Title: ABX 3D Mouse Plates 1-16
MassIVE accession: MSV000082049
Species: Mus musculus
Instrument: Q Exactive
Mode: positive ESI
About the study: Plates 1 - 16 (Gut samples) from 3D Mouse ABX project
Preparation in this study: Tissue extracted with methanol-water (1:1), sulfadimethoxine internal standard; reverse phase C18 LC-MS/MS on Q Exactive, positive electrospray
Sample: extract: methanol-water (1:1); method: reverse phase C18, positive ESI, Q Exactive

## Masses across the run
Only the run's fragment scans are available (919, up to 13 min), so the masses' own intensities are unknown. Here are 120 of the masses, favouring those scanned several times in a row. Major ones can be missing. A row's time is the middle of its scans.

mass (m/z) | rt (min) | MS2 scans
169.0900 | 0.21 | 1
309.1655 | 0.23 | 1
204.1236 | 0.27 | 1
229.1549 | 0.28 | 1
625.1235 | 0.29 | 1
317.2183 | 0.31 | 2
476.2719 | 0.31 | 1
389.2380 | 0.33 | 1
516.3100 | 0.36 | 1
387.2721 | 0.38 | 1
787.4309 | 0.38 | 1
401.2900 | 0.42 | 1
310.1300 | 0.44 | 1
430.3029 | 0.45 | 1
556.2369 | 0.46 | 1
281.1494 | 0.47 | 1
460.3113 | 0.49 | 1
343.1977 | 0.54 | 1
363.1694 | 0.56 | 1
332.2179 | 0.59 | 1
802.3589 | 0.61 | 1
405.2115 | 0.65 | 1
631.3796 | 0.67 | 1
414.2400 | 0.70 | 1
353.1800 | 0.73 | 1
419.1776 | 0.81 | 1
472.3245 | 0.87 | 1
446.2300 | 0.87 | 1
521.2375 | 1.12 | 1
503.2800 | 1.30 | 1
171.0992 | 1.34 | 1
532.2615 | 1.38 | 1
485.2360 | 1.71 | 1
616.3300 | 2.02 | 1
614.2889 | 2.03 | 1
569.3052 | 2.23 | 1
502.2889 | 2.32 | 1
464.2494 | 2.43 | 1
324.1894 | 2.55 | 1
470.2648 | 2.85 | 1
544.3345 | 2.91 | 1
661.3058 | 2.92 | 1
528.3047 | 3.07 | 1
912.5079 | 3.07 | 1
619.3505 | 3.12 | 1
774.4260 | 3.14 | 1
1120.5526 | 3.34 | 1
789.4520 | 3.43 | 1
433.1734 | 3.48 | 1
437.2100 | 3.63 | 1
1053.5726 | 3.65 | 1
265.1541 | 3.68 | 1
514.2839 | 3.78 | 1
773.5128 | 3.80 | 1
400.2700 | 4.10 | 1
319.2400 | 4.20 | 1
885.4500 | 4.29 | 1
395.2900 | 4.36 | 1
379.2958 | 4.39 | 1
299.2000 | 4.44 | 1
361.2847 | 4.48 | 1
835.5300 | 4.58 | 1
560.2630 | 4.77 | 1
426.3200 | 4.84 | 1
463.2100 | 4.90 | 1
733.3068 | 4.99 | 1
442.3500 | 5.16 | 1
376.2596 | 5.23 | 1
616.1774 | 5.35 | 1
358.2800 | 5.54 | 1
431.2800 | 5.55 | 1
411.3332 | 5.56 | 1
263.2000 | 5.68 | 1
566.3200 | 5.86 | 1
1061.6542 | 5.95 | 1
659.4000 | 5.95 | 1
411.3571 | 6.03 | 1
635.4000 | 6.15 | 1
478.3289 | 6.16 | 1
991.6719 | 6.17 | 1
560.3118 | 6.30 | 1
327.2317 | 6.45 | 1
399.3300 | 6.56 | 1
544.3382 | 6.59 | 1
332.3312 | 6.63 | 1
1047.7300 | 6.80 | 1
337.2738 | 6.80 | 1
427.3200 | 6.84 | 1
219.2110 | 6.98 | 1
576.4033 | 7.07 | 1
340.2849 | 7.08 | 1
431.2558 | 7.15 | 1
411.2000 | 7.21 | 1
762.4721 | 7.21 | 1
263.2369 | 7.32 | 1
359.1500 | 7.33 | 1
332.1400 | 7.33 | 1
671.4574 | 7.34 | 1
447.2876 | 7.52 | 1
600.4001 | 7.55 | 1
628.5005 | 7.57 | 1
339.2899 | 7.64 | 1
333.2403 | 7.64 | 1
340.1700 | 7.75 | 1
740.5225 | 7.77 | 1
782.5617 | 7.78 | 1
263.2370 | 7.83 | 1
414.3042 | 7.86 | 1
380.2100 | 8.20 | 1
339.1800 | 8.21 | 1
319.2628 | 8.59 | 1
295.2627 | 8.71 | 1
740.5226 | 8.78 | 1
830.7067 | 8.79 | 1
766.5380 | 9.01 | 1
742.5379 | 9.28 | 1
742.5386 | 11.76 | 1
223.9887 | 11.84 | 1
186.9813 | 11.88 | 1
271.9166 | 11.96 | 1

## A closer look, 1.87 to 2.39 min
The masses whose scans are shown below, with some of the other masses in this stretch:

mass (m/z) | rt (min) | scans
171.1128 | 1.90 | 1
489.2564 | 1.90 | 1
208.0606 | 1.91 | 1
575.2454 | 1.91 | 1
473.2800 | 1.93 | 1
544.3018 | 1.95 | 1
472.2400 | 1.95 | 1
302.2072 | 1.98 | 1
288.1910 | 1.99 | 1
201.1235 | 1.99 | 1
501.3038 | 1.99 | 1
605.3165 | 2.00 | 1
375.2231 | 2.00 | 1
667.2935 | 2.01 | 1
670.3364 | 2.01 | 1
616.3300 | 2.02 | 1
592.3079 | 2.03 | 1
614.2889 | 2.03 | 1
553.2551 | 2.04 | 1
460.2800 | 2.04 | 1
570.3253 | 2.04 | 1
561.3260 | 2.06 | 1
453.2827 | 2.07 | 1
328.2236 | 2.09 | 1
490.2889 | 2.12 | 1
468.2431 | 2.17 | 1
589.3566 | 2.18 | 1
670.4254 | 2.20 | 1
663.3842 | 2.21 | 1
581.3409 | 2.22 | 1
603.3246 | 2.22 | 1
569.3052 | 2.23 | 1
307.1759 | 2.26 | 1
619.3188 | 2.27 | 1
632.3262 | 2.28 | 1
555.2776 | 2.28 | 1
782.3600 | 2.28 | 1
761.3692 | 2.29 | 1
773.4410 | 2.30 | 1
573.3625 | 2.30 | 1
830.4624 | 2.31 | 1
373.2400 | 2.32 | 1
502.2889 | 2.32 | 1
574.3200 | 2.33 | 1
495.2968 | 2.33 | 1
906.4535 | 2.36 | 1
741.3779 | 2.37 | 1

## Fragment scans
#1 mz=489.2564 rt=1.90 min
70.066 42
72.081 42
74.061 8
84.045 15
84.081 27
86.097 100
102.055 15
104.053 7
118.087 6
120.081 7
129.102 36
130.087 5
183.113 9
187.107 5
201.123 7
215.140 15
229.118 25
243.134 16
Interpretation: Likely formula C21H36N4O9 ([M+H]+, ion C21H37N4O9+). Likely class: Polypeptides. This scan alone may not settle the call.
Peak assignments:
m/z 243.134 C11H19N2O4+
m/z 229.118 C10H17N2O4+
m/z 215.140 C10H19N2O3+
m/z 201.123 C9H17N2O3+
m/z 187.107 C8H15N2O3+
m/z 183.113 C9H15N2O2+
m/z 130.087 C6H12NO2+
m/z 120.081 C8H10N+
m/z 118.087 C5H12NO2+
m/z 102.055 C4H8NO2+
m/z 86.097 C5H12N+
m/z 84.081 C5H10N+
m/z 84.045 C4H6NO+
m/z 74.061 C3H8NO+
m/z 72.081 C4H10N+
m/z 70.066 C4H8N+

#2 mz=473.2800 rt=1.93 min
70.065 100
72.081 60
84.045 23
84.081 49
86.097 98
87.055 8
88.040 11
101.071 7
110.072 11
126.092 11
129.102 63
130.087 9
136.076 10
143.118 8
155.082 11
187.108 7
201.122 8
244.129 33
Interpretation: Likely formula C21H37N5O7 ([M+H]+, ion C21H38N5O7+). Likely class: Polypeptides. What was isolated is the M+1 isotope of that ion.

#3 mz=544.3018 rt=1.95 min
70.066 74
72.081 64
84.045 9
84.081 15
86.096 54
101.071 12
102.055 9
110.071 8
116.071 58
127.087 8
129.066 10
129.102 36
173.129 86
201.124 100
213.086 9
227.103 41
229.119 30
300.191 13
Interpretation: Tentative formulas, best first: C29H42N3O7+, score 0.52. Top candidate: [M+H]+ of C29H41N3O7. Under C29H42N3O7+: assigned ions: 300.191 C14H26N3O4+, 229.119 C10H17N2O4+, 227.103 C10H15N2O4+, 201.124 C9H17N2O3+, 173.129 C8H17N2O2+, 129.066 C5H9N2O2+, 127.087 C6H11N2O+, 116.071 C5H10NO2+, 110.071 C5H8N3+, 102.055 C4H8NO2+, 101.071 C4H9N2O+, 86.096 C5H12N+, 84.081 C5H10N+, 84.045 C4H6NO+, 72.081 C4H10N+, 70.066 C4H8N+. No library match.

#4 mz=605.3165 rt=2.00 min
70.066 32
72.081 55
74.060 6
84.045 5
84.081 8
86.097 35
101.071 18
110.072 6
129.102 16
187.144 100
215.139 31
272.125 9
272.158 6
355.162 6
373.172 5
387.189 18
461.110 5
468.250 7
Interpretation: Small ions: 101.071 C4H9N2O+, 86.097 C5H12N+, 84.081 C5H10N+, 84.045 C4H6NO+, 74.060 C3H8NO+, 72.081 C4H10N+, 70.066 C4H8N+. No formula scored well. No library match.

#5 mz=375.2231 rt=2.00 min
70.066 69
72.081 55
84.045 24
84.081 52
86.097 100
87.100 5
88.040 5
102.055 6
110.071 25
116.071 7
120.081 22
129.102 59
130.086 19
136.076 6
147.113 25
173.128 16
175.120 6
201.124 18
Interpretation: Likely formula C16H30N4O6 ([M+H]+, ion C16H31N4O6+). This scan alone may not settle the call.
Peak assignments:
m/z 201.124 C9H17N2O3+
m/z 175.120 C6H15N4O2+
m/z 173.128 C8H17N2O2+
m/z 147.113 C6H15N2O2+
m/z 136.076 C8H10NO+
m/z 130.086 C6H12NO2+
m/z 120.081 C8H10N+
m/z 116.071 C5H10NO2+
m/z 110.071 C5H8N3+
m/z 102.055 C4H8NO2+
m/z 88.040 C3H6NO2+
m/z 86.097 C5H12N+
m/z 84.081 C5H10N+
m/z 84.045 C4H6NO+
m/z 72.081 C4H10N+
m/z 70.066 C4H8N+

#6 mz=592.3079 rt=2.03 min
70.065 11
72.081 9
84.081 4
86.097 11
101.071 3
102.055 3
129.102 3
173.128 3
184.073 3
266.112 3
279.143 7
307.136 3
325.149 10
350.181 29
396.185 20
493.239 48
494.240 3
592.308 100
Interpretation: Best ion formula, uncertain: C25H43N7NaO8+.
Peak assignments:
m/z 592.308 C25H43N7NaO8+ (precursor)
m/z 325.149 C12H22N4NaO5+
m/z 173.128 C8H17N2O2+
m/z 102.055 C4H8NO2+
m/z 101.071 C4H9N2O+
m/z 86.097 C5H12N+
m/z 84.081 C5H10N+
m/z 72.081 C4H10N+
m/z 70.065 C4H8N+

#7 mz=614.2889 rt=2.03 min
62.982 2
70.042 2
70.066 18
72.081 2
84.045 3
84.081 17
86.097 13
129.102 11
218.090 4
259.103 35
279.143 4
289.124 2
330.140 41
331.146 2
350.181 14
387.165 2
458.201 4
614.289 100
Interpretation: Small ions: 86.097 C5H12N+, 84.081 C5H10N+, 84.045 C4H6NO+, 70.066 C4H8N+. No formula scored well. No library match.

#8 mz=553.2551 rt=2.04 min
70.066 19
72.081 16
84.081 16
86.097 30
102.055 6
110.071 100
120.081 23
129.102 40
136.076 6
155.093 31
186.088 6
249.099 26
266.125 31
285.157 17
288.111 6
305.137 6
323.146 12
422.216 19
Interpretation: Likely formula C23H38N8O7S ([M+H-H2O]+, ion C23H37N8O6S+). This scan alone may not settle the call.
Peak assignments:
m/z 422.216 C18H28N7O5+
m/z 266.125 C11H16N5O3+
m/z 249.099 C11H13N4O3+
m/z 186.088 C7H12N3O3+
m/z 155.093 C6H11N4O+
m/z 136.076 C8H10NO+
m/z 120.081 C8H10N+
m/z 110.071 C5H8N3+
m/z 102.055 C4H8NO2+
m/z 86.097 C5H12N+
m/z 84.081 C5H10N+
m/z 72.081 C4H10N+
m/z 70.066 C4H8N+
Candidates for C23H38N8O7S [M+H-H2O]+, with the chance of each:
CSCCC(NC(=O)C(Cc1cnc[nH]1)NC(=O)C(CCC(N)=O)NC(=O)CNC(=O)C(N)C(C)C)C(=O)O (in silico), p=0.06
CSCCC(NC(=O)C(NC(=O)CNC(=O)C(CCC(N)=O)NC(=O)C(N)Cc1cnc[nH]1)C(C)C)C(=O)O, p=0.05
something else, p=0.89

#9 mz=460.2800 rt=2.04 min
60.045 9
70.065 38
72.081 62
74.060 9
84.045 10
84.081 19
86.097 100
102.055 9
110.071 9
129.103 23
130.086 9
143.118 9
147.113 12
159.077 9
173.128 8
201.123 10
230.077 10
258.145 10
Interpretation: Small ions: 159.077 C6H11N2O3+, 147.113 C6H15N2O2+, 143.118 C7H15N2O+, 130.086 C6H12NO2+, 110.071 C5H8N3+, 102.055 C4H8NO2+, 86.097 C5H12N+, 84.081 C5H10N+, 84.045 C4H6NO+, 74.060 C3H8NO+, 72.081 C4H10N+, 70.065 C4H8N+, 60.045 C2H6NO+. Tentative formulas, best first: C25H38N3O5+, score 0.20. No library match.

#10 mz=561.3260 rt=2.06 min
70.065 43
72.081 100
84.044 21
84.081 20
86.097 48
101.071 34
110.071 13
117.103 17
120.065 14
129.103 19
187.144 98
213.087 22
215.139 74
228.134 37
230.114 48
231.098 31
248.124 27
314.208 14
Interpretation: Likely formula C24H44N6O9 ([M+H]+, ion C24H45N6O9+).
Peak assignments:
m/z 314.208 C15H28N3O4+
m/z 248.124 C9H18N3O5+
m/z 231.098 C9H15N2O5+
m/z 230.114 C9H16N3O4+
m/z 228.134 C10H18N3O3+
m/z 215.139 C10H19N2O3+
m/z 213.087 C9H13N2O4+
m/z 187.144 C9H19N2O2+
m/z 120.065 C4H10NO3+
m/z 117.103 C5H13N2O+
m/z 110.071 C5H8N3+
m/z 101.071 C4H9N2O+
m/z 86.097 C5H12N+
m/z 84.081 C5H10N+
m/z 84.044 C4H6NO+
m/z 72.081 C4H10N+
m/z 70.065 C4H8N+

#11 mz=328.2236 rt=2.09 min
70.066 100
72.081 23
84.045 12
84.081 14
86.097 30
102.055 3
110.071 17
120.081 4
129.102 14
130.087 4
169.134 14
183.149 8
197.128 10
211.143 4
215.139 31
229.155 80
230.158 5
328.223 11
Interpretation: [M+H]+ of C16H29N3O4; a weak lead is CCC(C)C(NC(=O)C1CCCN1C(=O)C(N)C(C)C)C(=O)O or something close to it.
Peak assignments:
m/z 328.223 C16H30N3O4+ (precursor)
m/z 229.155 C11H21N2O3+ (C5H9NO lost)
m/z 215.139 C10H19N2O3+
m/z 197.128 C10H17N2O2+
m/z 183.149 C10H19N2O+
m/z 169.134 C9H17N2O+
m/z 110.071 C5H8N3+
m/z 86.097 C5H12N+
m/z 84.081 C5H10N+
m/z 84.045 C4H6NO+
m/z 72.081 C4H10N+
m/z 70.066 C4H8N+
Candidates for C16H29N3O4 [M+H]+, with the chance of each:
CCC(C)C(NC(=O)C1CCCN1C(=O)C(N)C(C)C)C(=O)O, p=0.32
Diprotin B, CC(C)CC(NC(=O)C1CCCN1C(=O)C(N)C(C)C)C(=O)O, p=0.21
Ile-Pro-Val, CCC(C)C(N)C(=O)N1CCCC1C(=O)NC(C(=O)O)C(C)C, p=0.04
something else, p=0.43

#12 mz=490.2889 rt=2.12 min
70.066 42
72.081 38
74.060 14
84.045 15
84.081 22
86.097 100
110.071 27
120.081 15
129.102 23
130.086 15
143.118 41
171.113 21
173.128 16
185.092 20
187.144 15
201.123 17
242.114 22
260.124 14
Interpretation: Likely formula C21H39N5O8 ([M+H]+, ion C21H40N5O8+).
Peak assignments:
m/z 260.124 C10H18N3O5+
m/z 242.114 C10H16N3O4+
m/z 201.123 C9H17N2O3+
m/z 187.144 C9H19N2O2+
m/z 185.092 C8H13N2O3+
m/z 173.128 C8H17N2O2+
m/z 171.113 C8H15N2O2+
m/z 143.118 C7H15N2O+
m/z 130.086 C6H12NO2+
m/z 120.081 C8H10N+
m/z 110.071 C5H8N3+
m/z 86.097 C5H12N+
m/z 84.081 C5H10N+
m/z 84.045 C4H6NO+
m/z 74.060 C3H8NO+
m/z 72.081 C4H10N+
m/z 70.066 C4H8N+

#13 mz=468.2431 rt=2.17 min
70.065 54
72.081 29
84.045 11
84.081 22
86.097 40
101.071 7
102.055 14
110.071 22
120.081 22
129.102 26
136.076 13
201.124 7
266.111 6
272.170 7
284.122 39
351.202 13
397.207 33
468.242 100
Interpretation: Best ion formula, uncertain: C19H35N5NaO7+. Another ion of the same compound would help confirm this.
Peak assignments:
m/z 468.242 C19H35N5NaO7+ (precursor)
m/z 397.207 C16H30N4NaO6+ (C3H5NO lost)
m/z 284.122 C10H19N3NaO5+
m/z 272.170 C9H23N5NaO3+
m/z 266.111 C10H17N3NaO4+
m/z 201.124 C9H17N2O3+
m/z 136.076 C8H10NO+
m/z 120.081 C8H10N+
m/z 110.071 C5H8N3+
m/z 102.055 C4H8NO2+
m/z 101.071 C4H9N2O+
m/z 86.097 C5H12N+
m/z 84.081 C5H10N+
m/z 84.045 C4H6NO+
m/z 72.081 C4H10N+
m/z 70.065 C4H8N+

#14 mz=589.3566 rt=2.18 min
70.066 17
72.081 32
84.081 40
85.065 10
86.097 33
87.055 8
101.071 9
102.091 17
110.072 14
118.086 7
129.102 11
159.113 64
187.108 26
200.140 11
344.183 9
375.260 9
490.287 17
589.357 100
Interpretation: Small ions: 159.113 C7H15N2O2+, 118.086 C5H12NO2+, 110.072 C5H8N3+, 102.091 C5H12NO+, 101.071 C4H9N2O+, 87.055 C3H7N2O+, 86.097 C5H12N+, 85.065 C5H9O+, 84.081 C5H10N+, 72.081 C4H10N+, 70.066 C4H8N+. Tentative formulas, best first: C26H49N6O9+, score 0.09. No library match.

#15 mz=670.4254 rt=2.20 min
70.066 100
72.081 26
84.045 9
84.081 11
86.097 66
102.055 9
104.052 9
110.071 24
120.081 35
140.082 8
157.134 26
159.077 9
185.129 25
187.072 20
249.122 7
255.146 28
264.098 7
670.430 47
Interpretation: Best ion formula, uncertain: C30H56N9O8+.
Peak assignments:
m/z 670.430 C30H56N9O8+ (precursor)
m/z 264.098 C12H14N3O4+
m/z 255.146 C11H19N4O3+
m/z 187.072 C7H11N2O4+
m/z 185.129 C9H17N2O2+
m/z 159.077 C6H11N2O3+
m/z 157.134 C8H17N2O+
m/z 140.082 C6H10N3O+
m/z 120.081 C8H10N+
m/z 110.071 C5H8N3+
m/z 102.055 C4H8NO2+
m/z 86.097 C5H12N+
m/z 84.081 C5H10N+
m/z 84.045 C4H6NO+
m/z 72.081 C4H10N+
m/z 70.066 C4H8N+

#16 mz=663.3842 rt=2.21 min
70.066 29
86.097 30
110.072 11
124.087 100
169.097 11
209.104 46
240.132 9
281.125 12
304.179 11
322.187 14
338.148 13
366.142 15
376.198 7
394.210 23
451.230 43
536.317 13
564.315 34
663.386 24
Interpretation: Small ions: 124.087 C6H10N3+, 110.072 C5H8N3+, 86.097 C5H12N+, 70.066 C4H8N+. No formula scored well. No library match.

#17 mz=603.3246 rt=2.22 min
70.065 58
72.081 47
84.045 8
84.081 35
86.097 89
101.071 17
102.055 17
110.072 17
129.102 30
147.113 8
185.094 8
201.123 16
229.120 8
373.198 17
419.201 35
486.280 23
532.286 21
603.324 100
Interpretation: Likely formula C26H44N8O7 ([M+Na]+, ion C26H44N8NaO7+). Another ion of the same compound would help confirm this.
Peak assignments:
m/z 603.324 C26H44N8NaO7+ (precursor)
m/z 486.280 C22H37N7NaO4+
m/z 201.123 C9H17N2O3+
m/z 185.094 C11H14NaO+
m/z 147.113 C6H15N2O2+
m/z 110.072 C5H8N3+
m/z 102.055 C4H8NO2+
m/z 101.071 C4H9N2O+
m/z 86.097 C5H12N+
m/z 84.081 C5H10N+
m/z 84.045 C4H6NO+
m/z 72.081 C4H10N+
m/z 70.065 C4H8N+

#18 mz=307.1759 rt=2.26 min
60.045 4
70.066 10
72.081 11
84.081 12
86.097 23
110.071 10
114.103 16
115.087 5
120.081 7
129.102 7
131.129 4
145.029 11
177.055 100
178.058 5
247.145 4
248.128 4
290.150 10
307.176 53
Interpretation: Likely Feruloyl agmatine, COc1cc(C=CC(=O)NCCCCNC(=N)N)ccc1O or a close isomer (C15H22N4O3, [M+H]+).
Peak assignments:
m/z 307.176 C15H23N4O3+ (precursor)
m/z 290.150 C15H20N3O3+ (NH3 lost)
m/z 247.145 C14H19N2O2+ (CH4N2O lost)
m/z 177.055 C10H9O3+
m/z 145.029 C9H5O2+
m/z 120.081 C8H10N+
m/z 115.087 C5H11N2O+
m/z 114.103 C5H12N3+
m/z 110.071 C5H8N3+
m/z 86.097 C5H12N+
m/z 84.081 C5H10N+
m/z 72.081 C4H10N+
m/z 70.066 C4H8N+
m/z 60.045 C2H6NO+
Candidates for C15H22N4O3 [M+H]+, with the chance of each:
Feruloyl agmatine, COc1cc(C=CC(=O)NCCCCNC(=N)N)ccc1O, p=0.27
something else, p=0.73

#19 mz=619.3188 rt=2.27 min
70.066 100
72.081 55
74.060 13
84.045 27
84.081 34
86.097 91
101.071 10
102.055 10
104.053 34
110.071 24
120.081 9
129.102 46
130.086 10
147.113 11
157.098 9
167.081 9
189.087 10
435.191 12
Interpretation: Small ions: 157.098 C7H13N2O2+, 147.113 C6H15N2O2+, 130.086 C6H12NO2+, 120.081 C8H10N+, 110.071 C5H8N3+, 102.055 C4H8NO2+, 101.071 C4H9N2O+, 86.097 C5H12N+, 84.081 C5H10N+, 84.045 C4H6NO+, 74.060 C3H8NO+, 72.081 C4H10N+, 70.066 C4H8N+. No formula scored well. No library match.

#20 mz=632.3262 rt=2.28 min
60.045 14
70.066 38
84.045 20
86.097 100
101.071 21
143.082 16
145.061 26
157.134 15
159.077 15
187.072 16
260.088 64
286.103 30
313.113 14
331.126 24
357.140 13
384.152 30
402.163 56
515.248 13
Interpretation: Likely formula C26H45N7O11 ([M+H]+, ion C26H46N7O11+).
Peak assignments:
m/z 402.163 C15H24N5O8+
m/z 331.126 C12H19N4O7+
m/z 313.113 C11H21O10+
m/z 286.103 C11H16N3O6+
m/z 260.088 C9H14N3O6+
m/z 187.072 C7H11N2O4+
m/z 159.077 C6H11N2O3+
m/z 157.134 C8H17N2O+
m/z 145.061 C5H9N2O3+
m/z 143.082 C6H11N2O2+
m/z 101.071 C4H9N2O+
m/z 86.097 C5H12N+
m/z 84.045 C4H6NO+
m/z 70.066 C4H8N+
m/z 60.045 C2H6NO+

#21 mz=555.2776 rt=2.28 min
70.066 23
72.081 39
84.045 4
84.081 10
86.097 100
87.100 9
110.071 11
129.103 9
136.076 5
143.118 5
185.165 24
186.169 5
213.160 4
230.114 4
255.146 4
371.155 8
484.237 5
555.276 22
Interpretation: Best ion formula, uncertain: C24H39N6O9+. Another ion of the same compound would help confirm this.
Peak assignments:
m/z 555.276 C24H39N6O9+ (precursor)
m/z 230.114 C9H16N3O4+
m/z 213.160 C11H21N2O2+
m/z 185.165 C10H21N2O+
m/z 143.118 C7H15N2O+
m/z 136.076 C8H10NO+
m/z 110.071 C5H8N3+
m/z 86.097 C5H12N+
m/z 84.081 C5H10N+
m/z 84.045 C4H6NO+
m/z 72.081 C4H10N+
m/z 70.066 C4H8N+

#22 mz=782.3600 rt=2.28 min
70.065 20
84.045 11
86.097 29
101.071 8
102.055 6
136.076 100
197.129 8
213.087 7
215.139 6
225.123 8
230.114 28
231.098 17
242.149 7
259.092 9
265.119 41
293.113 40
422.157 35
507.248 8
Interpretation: Best ion formula, uncertain: C34H52N7O14+.
Peak assignments:
m/z 293.113 C14H17N2O5+
m/z 259.092 C10H15N2O6+
m/z 231.098 C9H15N2O5+
m/z 230.114 C9H16N3O4+
m/z 225.123 C11H17N2O3+
m/z 215.139 C10H19N2O3+
m/z 213.087 C9H13N2O4+
m/z 197.129 C10H17N2O2+
m/z 136.076 C8H10NO+
m/z 102.055 C4H8NO2+
m/z 101.071 C4H9N2O+
m/z 86.097 C5H12N+
m/z 84.045 C4H6NO+
m/z 70.065 C4H8N+

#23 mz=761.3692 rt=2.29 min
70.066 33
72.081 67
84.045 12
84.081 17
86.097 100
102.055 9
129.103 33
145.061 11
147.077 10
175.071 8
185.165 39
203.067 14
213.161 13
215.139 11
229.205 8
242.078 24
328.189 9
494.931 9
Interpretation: Likely formula C31H52N8O14 ([M+H]+, ion C31H53N8O14+).
Peak assignments:
m/z 328.189 C16H22N7O+
m/z 242.078 C9H12N3O5+
m/z 215.139 C10H19N2O3+
m/z 213.161 C11H21N2O2+
m/z 185.165 C10H21N2O+
m/z 175.071 C6H11N2O4+
m/z 147.077 C5H11N2O3+
m/z 145.061 C5H9N2O3+
m/z 102.055 C4H8NO2+
m/z 86.097 C5H12N+
m/z 84.081 C5H10N+
m/z 84.045 C4H6NO+
m/z 72.081 C4H10N+
m/z 70.066 C4H8N+

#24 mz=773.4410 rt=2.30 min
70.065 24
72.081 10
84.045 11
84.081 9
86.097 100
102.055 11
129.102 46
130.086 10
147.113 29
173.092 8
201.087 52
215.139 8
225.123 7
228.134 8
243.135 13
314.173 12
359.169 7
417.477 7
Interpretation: Best ion formula, uncertain: C34H61N8O12+.
Peak assignments:
m/z 314.173 C15H20N7O+
m/z 243.135 C11H19N2O4+
m/z 225.123 C11H17N2O3+
m/z 215.139 C10H19N2O3+
m/z 201.087 C8H13N2O4+
m/z 173.092 C7H13N2O3+
m/z 147.113 C6H15N2O2+
m/z 130.086 C6H12NO2+
m/z 102.055 C4H8NO2+
m/z 86.097 C5H12N+
m/z 84.081 C5H10N+
m/z 84.045 C4H6NO+
m/z 72.081 C4H10N+
m/z 70.065 C4H8N+

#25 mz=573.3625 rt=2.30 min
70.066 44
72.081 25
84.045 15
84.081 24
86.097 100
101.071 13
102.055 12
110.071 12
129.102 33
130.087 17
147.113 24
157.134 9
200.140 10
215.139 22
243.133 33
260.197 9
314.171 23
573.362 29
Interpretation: Small ions: 157.134 C8H17N2O+, 147.113 C6H15N2O2+, 130.087 C6H12NO2+, 110.071 C5H8N3+, 102.055 C4H8NO2+, 101.071 C4H9N2O+, 86.097 C5H12N+, 84.081 C5H10N+, 84.045 C4H6NO+, 72.081 C4H10N+, 70.066 C4H8N+. No formula scored well. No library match.

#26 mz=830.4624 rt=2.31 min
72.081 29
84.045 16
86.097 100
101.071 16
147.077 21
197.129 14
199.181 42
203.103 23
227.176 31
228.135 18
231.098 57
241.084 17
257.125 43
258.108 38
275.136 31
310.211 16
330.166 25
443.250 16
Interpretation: Best ion formula, uncertain: C36H64N9O13+.
Peak assignments:
m/z 330.166 C14H24N3O6+
m/z 310.211 C12H24N9O+
m/z 258.108 C10H16N3O5+
m/z 257.125 C10H17N4O4+
m/z 241.084 C11H9N6O+
m/z 231.098 C9H15N2O5+
m/z 228.135 C10H18N3O3+
m/z 227.176 C12H23N2O2+
m/z 203.103 C8H15N2O4+
m/z 199.181 C11H23N2O+
m/z 197.129 C10H17N2O2+
m/z 147.077 C5H11N2O3+
m/z 101.071 C4H9N2O+
m/z 86.097 C5H12N+
m/z 84.045 C4H6NO+
m/z 72.081 C4H10N+

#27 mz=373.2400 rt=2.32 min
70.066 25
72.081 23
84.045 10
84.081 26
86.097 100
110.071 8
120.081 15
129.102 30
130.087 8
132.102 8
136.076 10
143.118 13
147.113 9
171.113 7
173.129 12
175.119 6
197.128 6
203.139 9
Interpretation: Small ions: 173.129 C8H17N2O2+, 171.113 C8H15N2O2+, 147.113 C6H15N2O2+, 143.118 C7H15N2O+, 136.076 C8H10NO+, 132.102 C6H14NO2+, 130.087 C6H12NO2+, 120.081 C8H10N+, 110.071 C5H8N3+, 86.097 C5H12N+, 84.081 C5H10N+, 84.045 C4H6NO+, 72.081 C4H10N+, 70.066 C4H8N+. No formula scored well. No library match.

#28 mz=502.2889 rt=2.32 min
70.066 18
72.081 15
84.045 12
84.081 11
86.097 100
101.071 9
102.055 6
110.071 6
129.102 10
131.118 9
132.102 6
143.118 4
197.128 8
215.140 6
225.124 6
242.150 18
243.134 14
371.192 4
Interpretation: Best ion formula, uncertain: C22H40N5O8+.
Peak assignments:
m/z 371.192 C16H27N4O6+
m/z 243.134 C11H19N2O4+
m/z 242.150 C11H20N3O3+
m/z 225.124 C11H17N2O3+
m/z 215.140 C10H19N2O3+
m/z 197.128 C10H17N2O2+
m/z 143.118 C7H15N2O+
m/z 132.102 C6H14NO2+
m/z 131.118 C6H15N2O+
m/z 110.071 C5H8N3+
m/z 102.055 C4H8NO2+
m/z 101.071 C4H9N2O+
m/z 86.097 C5H12N+
m/z 84.081 C5H10N+
m/z 84.045 C4H6NO+
m/z 72.081 C4H10N+
m/z 70.066 C4H8N+

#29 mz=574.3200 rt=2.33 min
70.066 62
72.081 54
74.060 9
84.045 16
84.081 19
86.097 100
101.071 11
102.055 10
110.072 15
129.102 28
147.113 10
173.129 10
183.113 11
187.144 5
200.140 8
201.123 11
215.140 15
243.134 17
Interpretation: Best ion formula, uncertain: C24H44N7O9+. Another ion of the same compound would help confirm this.
Peak assignments:
m/z 243.134 C11H19N2O4+
m/z 215.140 C10H19N2O3+
m/z 201.123 C9H17N2O3+
m/z 200.140 C9H18N3O2+
m/z 187.144 C9H19N2O2+
m/z 183.113 C9H15N2O2+
m/z 173.129 C8H17N2O2+
m/z 147.113 C6H15N2O2+
m/z 110.072 C5H8N3+
m/z 102.055 C4H8NO2+
m/z 101.071 C4H9N2O+
m/z 86.097 C5H12N+
m/z 84.081 C5H10N+
m/z 84.045 C4H6NO+
m/z 74.060 C3H8NO+
m/z 72.081 C4H10N+
m/z 70.066 C4H8N+

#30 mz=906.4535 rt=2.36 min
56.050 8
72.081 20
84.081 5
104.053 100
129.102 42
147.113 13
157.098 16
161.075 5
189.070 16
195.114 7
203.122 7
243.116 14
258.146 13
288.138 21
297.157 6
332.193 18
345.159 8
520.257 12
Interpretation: Small ions: 157.098 C7H13N2O2+, 147.113 C6H15N2O2+, 84.081 C5H10N+, 72.081 C4H10N+, 56.050 C3H6N+. No formula scored well. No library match.

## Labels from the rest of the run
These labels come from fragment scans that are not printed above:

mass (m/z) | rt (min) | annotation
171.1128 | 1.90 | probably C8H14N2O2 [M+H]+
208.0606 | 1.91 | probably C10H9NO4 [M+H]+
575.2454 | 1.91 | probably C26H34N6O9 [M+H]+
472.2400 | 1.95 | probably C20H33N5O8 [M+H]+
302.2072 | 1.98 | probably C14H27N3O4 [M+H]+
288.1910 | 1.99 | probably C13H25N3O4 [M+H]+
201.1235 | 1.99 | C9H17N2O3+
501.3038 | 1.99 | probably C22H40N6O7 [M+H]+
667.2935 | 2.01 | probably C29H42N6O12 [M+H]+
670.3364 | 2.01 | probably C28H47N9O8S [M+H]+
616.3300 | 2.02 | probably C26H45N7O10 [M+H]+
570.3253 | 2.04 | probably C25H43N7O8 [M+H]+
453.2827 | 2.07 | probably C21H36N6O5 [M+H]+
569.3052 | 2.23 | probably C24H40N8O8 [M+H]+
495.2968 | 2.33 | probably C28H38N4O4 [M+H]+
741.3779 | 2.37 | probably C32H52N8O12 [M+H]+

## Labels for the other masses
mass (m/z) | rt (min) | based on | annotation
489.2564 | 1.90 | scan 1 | probably C21H36N4O9 [M+H]+
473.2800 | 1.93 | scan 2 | perhaps an isotope peak of C21H38N5O7+
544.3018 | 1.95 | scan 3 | no label
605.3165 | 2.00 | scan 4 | no label
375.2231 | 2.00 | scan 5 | probably C16H30N4O6 [M+H]+
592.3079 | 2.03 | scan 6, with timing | probably [M+Na]+ of the molecule that gives 570.3253 (C25H43N7O8)
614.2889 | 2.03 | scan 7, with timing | probably [M+2Na-H]+ of the molecule that gives 570.3253 (C25H43N7O8)
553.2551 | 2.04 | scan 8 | probably C23H38N8O7S [M+H-H2O]+
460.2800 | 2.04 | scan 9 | no label
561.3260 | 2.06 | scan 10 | probably C24H44N6O9 [M+H]+
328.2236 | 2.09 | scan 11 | tentatively CCC(C)C(NC(=O)C1CCCN1C(=O)C(N)C(C)C)C(=O)O or an isomer, C16H29N3O4 [M+H]+
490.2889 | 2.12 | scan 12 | probably C21H39N5O8 [M+H]+
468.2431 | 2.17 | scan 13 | tentatively C19H35N5NaO7+
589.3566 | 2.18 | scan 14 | no label
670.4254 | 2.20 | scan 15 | tentatively C30H56N9O8+
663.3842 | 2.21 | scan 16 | no label
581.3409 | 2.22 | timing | probably [M+H]+ of the molecule that gives 603.3246 (C26H44N8O7)
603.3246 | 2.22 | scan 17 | probably C26H44N8O7 [M+Na]+
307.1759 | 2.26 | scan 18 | likely Feruloyl agmatine or an isomer, C15H22N4O3 [M+H]+
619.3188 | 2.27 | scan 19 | no label
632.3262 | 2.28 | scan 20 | probably C26H45N7O11 [M+H]+
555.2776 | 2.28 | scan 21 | tentatively C24H39N6O9+
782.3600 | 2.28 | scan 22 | tentatively C34H52N7O14+
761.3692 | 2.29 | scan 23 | probably C31H52N8O14 [M+H]+
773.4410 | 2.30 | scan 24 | tentatively C34H61N8O12+
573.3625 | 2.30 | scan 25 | no label
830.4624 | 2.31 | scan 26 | tentatively C36H64N9O13+
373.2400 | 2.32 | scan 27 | no label
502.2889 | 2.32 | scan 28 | tentatively C22H40N5O8+
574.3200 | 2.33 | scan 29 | tentatively C24H44N7O9+
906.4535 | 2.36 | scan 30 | no label

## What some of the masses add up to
- At 2.04 min, 3 masses probably come from one molecule, C25H43N7O8: 570.3253 [M+H]+, 592.3079 [M+Na]+ and 614.2889 [M+2Na-H]+.
- At 2.22 min, 2 masses probably come from one molecule, C26H44N8O7: 603.3246 [M+Na]+ and 581.3409 [M+H]+.